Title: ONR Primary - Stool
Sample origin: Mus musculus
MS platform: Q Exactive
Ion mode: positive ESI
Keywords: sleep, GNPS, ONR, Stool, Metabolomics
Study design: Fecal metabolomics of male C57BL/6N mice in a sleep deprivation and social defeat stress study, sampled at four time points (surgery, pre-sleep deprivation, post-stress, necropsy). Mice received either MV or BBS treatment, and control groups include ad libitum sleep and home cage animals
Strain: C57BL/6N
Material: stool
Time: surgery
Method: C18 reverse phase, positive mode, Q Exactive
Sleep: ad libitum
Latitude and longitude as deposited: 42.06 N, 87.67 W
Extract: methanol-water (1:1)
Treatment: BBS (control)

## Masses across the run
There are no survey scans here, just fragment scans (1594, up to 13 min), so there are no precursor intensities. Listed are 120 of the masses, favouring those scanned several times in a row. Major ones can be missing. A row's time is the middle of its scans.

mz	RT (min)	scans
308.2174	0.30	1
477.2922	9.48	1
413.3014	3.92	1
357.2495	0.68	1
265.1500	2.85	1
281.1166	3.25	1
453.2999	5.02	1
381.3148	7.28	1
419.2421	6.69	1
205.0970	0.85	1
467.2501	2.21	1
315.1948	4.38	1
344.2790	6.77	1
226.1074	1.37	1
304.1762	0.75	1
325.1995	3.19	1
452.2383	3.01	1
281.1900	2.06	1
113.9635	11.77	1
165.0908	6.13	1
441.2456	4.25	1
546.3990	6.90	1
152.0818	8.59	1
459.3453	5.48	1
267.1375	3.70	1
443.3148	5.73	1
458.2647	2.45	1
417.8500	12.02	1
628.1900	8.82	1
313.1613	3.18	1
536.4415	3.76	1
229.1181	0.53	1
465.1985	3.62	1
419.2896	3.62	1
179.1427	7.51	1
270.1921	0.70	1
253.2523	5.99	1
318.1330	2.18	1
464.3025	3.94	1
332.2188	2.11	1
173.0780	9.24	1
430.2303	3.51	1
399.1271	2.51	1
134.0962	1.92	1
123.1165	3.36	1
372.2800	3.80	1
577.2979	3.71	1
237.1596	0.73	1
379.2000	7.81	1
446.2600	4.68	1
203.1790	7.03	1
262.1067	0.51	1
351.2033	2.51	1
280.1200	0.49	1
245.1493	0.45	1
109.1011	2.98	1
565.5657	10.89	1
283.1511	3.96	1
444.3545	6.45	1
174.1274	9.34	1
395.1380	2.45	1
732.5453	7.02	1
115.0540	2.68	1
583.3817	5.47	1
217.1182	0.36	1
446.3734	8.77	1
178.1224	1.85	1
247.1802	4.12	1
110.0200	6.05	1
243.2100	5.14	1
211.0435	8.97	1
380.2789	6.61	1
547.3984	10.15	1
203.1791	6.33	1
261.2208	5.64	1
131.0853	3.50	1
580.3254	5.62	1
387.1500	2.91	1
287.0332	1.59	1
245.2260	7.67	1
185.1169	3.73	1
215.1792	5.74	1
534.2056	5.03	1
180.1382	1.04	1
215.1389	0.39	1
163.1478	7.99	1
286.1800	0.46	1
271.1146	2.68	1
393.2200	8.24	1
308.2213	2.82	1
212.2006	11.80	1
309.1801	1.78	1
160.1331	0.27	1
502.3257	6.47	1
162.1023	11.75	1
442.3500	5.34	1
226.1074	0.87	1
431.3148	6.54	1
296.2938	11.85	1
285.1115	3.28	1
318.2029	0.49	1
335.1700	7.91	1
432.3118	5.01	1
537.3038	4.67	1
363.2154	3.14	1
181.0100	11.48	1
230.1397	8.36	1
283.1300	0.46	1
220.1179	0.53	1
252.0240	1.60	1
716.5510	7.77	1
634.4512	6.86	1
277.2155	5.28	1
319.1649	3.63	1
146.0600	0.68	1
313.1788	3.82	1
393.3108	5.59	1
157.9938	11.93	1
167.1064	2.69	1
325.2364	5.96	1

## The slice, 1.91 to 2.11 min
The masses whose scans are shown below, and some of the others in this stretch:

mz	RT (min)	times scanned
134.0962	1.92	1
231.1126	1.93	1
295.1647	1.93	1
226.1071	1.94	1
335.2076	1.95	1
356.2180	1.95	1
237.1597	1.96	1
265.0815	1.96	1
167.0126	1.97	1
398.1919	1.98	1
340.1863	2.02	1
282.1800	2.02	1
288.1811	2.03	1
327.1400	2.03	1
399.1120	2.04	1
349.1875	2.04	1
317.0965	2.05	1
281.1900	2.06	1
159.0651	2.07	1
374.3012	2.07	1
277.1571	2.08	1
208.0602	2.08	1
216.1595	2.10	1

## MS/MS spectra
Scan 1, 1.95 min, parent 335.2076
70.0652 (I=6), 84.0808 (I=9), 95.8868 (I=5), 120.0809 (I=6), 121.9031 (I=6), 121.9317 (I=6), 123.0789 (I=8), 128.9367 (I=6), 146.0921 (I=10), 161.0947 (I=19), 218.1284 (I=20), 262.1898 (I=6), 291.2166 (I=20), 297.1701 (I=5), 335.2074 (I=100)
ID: Best ion formula, uncertain: C17H27N4O3+. This scan alone may not settle the call.
Peak formulas, by exact mass:
  70.0652 = C4H8N+
  84.0808 = C5H10N+
  120.0809 = C8H10N+
  123.0789 = C6H9N3+•
  146.0921 = C5H12N3O2+
  161.0947 = C9H11N3+•
  218.1284 = C12H16N3O+
  262.1898 = C15H24N3O+ (loss of C2H3NO2)
  291.2166 = C16H27N4O+ (loss of CO2)
  335.2074 = C17H27N4O3+ (precursor)

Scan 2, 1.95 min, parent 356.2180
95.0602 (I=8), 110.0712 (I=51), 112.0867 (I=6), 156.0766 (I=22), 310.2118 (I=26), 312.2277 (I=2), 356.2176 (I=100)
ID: Best ion formula, uncertain: C17H30N3O5+. Class: Carboxylic acids and derivatives. This scan alone may not settle the call.
Peak formulas, by exact mass:
  95.0602 = C5H7N2+
  110.0712 = C5H8N3+
  112.0867 = C5H10N3+
  156.0766 = C6H10N3O2+
  310.2118 = C16H28N3O3+ (loss of CH2O2)
  312.2277 = C16H30N3O3+ (loss of CO2)
  356.2176 = C17H30N3O5+ (precursor)

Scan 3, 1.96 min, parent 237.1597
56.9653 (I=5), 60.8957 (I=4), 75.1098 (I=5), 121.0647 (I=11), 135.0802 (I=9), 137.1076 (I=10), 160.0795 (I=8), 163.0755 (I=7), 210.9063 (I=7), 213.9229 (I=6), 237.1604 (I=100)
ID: Best ion formula, uncertain: C13H21N2O2+.
Peak formulas, by exact mass:
  121.0647 = C8H9O+
  135.0802 = C9H11O+
  137.1076 = C8H13N2+
  163.0755 = C10H11O2+ (loss of C3H10N2)
  237.1604 = C13H21N2O2+ (precursor)
Structure candidates for C13H20N2O2 [M+H]+, most likely first:
  2-(aminomethyl)-N-ethyl-3-(4-methoxyphenyl)propanamide, CCNC(=O)C(CN)Cc1ccc(OC)cc1: 0.11
  none of these: 0.89

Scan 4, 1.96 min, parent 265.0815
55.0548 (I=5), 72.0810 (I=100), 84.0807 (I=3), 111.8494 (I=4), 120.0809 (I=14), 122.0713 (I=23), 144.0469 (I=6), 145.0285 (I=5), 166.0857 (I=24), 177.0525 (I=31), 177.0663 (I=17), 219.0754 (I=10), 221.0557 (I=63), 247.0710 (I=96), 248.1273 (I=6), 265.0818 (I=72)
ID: Best ion formula, uncertain: C12H13N2O5+.
Peak formulas, by exact mass:
  55.0548 = C4H7+
  120.0809 = C8H10N+
  145.0285 = C9H5O2+
  166.0857 = C9H12NO2+ (loss of C3HNO3)
  177.0663 = C9H9N2O2+ (loss of C3H4O3)
  219.0754 = C11H11N2O3+ (loss of CH2O2)
  221.0557 = C10H9N2O4+ (loss of C2H4O)
  247.0710 = C12H11N2O4+ (loss of H2O)
  265.0818 = C12H13N2O5+ (precursor)

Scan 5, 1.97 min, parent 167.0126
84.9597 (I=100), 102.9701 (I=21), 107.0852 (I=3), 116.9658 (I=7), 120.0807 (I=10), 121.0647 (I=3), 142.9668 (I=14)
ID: Likely calcium adduct ion: CaC5H7N2O2+.

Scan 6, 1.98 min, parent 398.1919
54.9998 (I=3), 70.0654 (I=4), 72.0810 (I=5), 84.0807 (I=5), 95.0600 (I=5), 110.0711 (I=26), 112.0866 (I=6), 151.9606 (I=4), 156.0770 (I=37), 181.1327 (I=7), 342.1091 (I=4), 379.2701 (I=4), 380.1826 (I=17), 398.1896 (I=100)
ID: Likely formula C18H27N3O7 ([M+H]+, ion C18H28N3O7+). This scan alone may not settle the call.
Peak formulas, by exact mass:
  70.0654 = C4H8N+
  72.0810 = C4H10N+
  84.0807 = C5H10N+
  95.0600 = C5H7N2+
  110.0711 = C5H8N3+
  112.0866 = C5H10N3+
  156.0770 = C6H10N3O2+
  181.1327 = C10H17N2O+
  380.1826 = C18H26N3O6+ (loss of H2O)
  398.1896 = C18H28N3O7+ (precursor)

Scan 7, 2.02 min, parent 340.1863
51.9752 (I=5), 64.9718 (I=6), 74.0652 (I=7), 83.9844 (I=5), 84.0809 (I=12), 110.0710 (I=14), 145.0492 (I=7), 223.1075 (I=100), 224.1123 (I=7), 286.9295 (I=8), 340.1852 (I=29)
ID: Best ion formula, uncertain: C16H26N3O5+. This scan alone may not settle the call.
Peak formulas, by exact mass:
  84.0809 = C5H10N+
  110.0710 = C5H8N3+
  145.0492 = C6H9O4+
  223.1075 = C11H15N2O3+
  340.1852 = C16H26N3O5+ (precursor)

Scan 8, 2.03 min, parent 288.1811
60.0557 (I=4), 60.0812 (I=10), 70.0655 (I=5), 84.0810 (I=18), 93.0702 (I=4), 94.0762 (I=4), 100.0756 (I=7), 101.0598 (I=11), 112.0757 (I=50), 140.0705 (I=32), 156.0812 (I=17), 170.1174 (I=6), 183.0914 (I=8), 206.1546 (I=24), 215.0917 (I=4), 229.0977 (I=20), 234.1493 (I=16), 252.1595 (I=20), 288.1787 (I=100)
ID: Likely formula C14H25NO5 ([M+H]+, ion C14H26NO5+). This scan alone may not settle the call.
Peak formulas, by exact mass:
  60.0812 = C3H10N+
  70.0655 = C4H8N+
  84.0810 = C5H10N+
  93.0702 = C7H9+
  100.0756 = C5H10NO+
  101.0598 = C5H9O2+
  112.0757 = C6H10NO+
  140.0705 = C7H10NO2+
  156.0812 = C11H10N+
  170.1174 = C9H16NO2+
  206.1546 = C13H20NO+
  215.0917 = C10H15O5+ (loss of C4H11N)
  234.1493 = C14H20NO2+ (loss of 3 H2O)
  252.1595 = C14H22NO3+ (loss of 2 H2O)
  288.1787 = C14H26NO5+ (precursor)

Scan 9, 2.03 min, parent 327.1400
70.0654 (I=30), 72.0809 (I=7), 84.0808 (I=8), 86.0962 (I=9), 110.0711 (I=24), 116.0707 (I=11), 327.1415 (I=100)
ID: Fragments with one fitting formula: 116.0707 C5H10NO2+, 110.0711 C5H8N3+, 86.0962 C5H12N+, 84.0808 C5H10N+, 72.0809 C4H10N+, 70.0654 C4H8N+. Tentative formulas, best first: C12H19N6O5+, score 0.15. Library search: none.

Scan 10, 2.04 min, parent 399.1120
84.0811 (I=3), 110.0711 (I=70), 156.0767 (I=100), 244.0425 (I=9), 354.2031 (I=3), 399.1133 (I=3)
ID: Fragments with one fitting formula: 156.0767 C6H10N3O2+, 110.0711 C5H8N3+. Tentative formulas, best first: C19H19N4O4S+, score 0.36. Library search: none.

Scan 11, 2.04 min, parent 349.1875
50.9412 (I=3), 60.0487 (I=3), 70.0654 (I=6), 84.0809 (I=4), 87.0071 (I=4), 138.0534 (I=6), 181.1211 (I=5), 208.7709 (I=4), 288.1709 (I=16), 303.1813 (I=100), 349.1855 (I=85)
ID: Losses from the precursor: CH2O2 to 303.1813. Fragments with one fitting formula: 70.0654 C4H8N+. Tentative formulas, best first: C17H25N4O4+, score 0.14. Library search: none.

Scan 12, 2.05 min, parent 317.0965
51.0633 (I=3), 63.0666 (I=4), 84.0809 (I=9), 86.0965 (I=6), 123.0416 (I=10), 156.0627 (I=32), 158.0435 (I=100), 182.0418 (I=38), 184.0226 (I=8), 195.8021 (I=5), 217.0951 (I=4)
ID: Likely formula C11H14N6O4 ([M+Na]+, ion C11H14N6NaO4+).
Peak formulas, by exact mass:
  84.0809 = C5H10N+
  86.0965 = C5H12N+
  156.0627 = C5H11NNaO3+
  158.0435 = C5H5N5Na+
  182.0418 = C6H9NNaO4+

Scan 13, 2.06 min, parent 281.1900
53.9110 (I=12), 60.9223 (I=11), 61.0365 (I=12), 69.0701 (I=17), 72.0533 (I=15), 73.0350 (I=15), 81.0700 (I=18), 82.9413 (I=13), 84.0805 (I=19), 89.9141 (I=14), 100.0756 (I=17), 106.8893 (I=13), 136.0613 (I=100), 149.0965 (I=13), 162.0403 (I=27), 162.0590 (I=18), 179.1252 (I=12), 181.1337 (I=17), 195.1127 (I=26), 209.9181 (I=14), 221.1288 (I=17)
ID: Fragments with one fitting formula: 149.0965 C10H13O+, 81.0700 C6H9+, 69.0701 C5H9+. Formula: undetermined. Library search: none.

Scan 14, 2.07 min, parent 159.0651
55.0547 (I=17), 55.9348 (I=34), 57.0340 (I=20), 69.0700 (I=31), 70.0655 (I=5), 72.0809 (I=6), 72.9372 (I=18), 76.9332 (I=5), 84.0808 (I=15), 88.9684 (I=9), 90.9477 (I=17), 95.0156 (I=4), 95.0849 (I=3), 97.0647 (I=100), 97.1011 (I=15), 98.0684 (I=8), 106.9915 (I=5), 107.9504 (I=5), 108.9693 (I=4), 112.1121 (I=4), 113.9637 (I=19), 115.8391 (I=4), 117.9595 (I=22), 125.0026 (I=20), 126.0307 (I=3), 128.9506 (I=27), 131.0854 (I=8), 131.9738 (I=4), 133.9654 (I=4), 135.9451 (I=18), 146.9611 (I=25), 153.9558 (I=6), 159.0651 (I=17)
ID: Fragments with one fitting formula: 97.0647 C6H9O+, 69.0700 C5H9+, 57.0340 C3H5O+, 55.0547 C4H7+. Formula: undetermined. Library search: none.

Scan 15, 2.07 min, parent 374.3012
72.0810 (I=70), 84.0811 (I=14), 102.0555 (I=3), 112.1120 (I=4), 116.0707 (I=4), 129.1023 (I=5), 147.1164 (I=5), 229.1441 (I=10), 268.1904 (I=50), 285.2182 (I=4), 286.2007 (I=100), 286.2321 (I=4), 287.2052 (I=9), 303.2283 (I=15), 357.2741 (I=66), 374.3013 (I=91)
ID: Likely formula C19H39N3O4 ([M+H]+, ion C19H40N3O4+).
Peak formulas, by exact mass:
  72.0810 = C4H10N+
  84.0811 = C5H10N+
  129.1023 = C6H13N2O+
  147.1164 = C11H15+
  229.1441 = C12H21O4+
  286.2007 = C15H28NO4+ (loss of C4H12N2)
  303.2283 = C15H31N2O4+ (loss of C4H9N)
  357.2741 = C19H37N2O4+ (loss of NH3)
  374.3013 = C19H40N3O4+ (precursor)
Structure candidates for C19H39N3O4 [M+H]+, most likely first:
  NCCCCNCCCNC(=O)CCCCCCCC(=O)OCCCO (in silico): 0.09
  NCCCCNCCCNC(=O)CC(O)CCCCCCCCC(=O)O (in silico): 0.04
  none of these: 0.87

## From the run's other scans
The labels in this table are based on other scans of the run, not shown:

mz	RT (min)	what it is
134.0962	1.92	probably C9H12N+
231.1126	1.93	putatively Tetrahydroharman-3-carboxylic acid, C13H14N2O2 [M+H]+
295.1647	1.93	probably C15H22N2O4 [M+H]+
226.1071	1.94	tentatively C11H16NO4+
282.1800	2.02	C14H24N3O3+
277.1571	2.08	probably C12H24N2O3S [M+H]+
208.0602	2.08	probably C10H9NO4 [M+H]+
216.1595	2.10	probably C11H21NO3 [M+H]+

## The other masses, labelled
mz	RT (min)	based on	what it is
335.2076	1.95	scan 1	tentatively C17H27N4O3+
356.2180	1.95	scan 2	tentatively C17H30N3O5+
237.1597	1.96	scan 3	tentatively C13H21N2O2+
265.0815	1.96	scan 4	tentatively C12H13N2O5+
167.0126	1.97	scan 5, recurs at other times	probably a calcium adduct ion (perhaps background, or a peak's tail)
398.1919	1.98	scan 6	probably C18H27N3O7 [M+H]+
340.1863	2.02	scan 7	tentatively C16H26N3O5+
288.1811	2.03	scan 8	probably C14H25NO5 [M+H]+
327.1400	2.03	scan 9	unknown
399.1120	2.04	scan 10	unknown
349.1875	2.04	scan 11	unknown
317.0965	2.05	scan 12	probably C11H14N6O4 [M+Na]+
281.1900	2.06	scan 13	unknown
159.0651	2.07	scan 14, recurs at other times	unknown (perhaps background, or a peak's tail)
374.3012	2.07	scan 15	probably C19H39N3O4 [M+H]+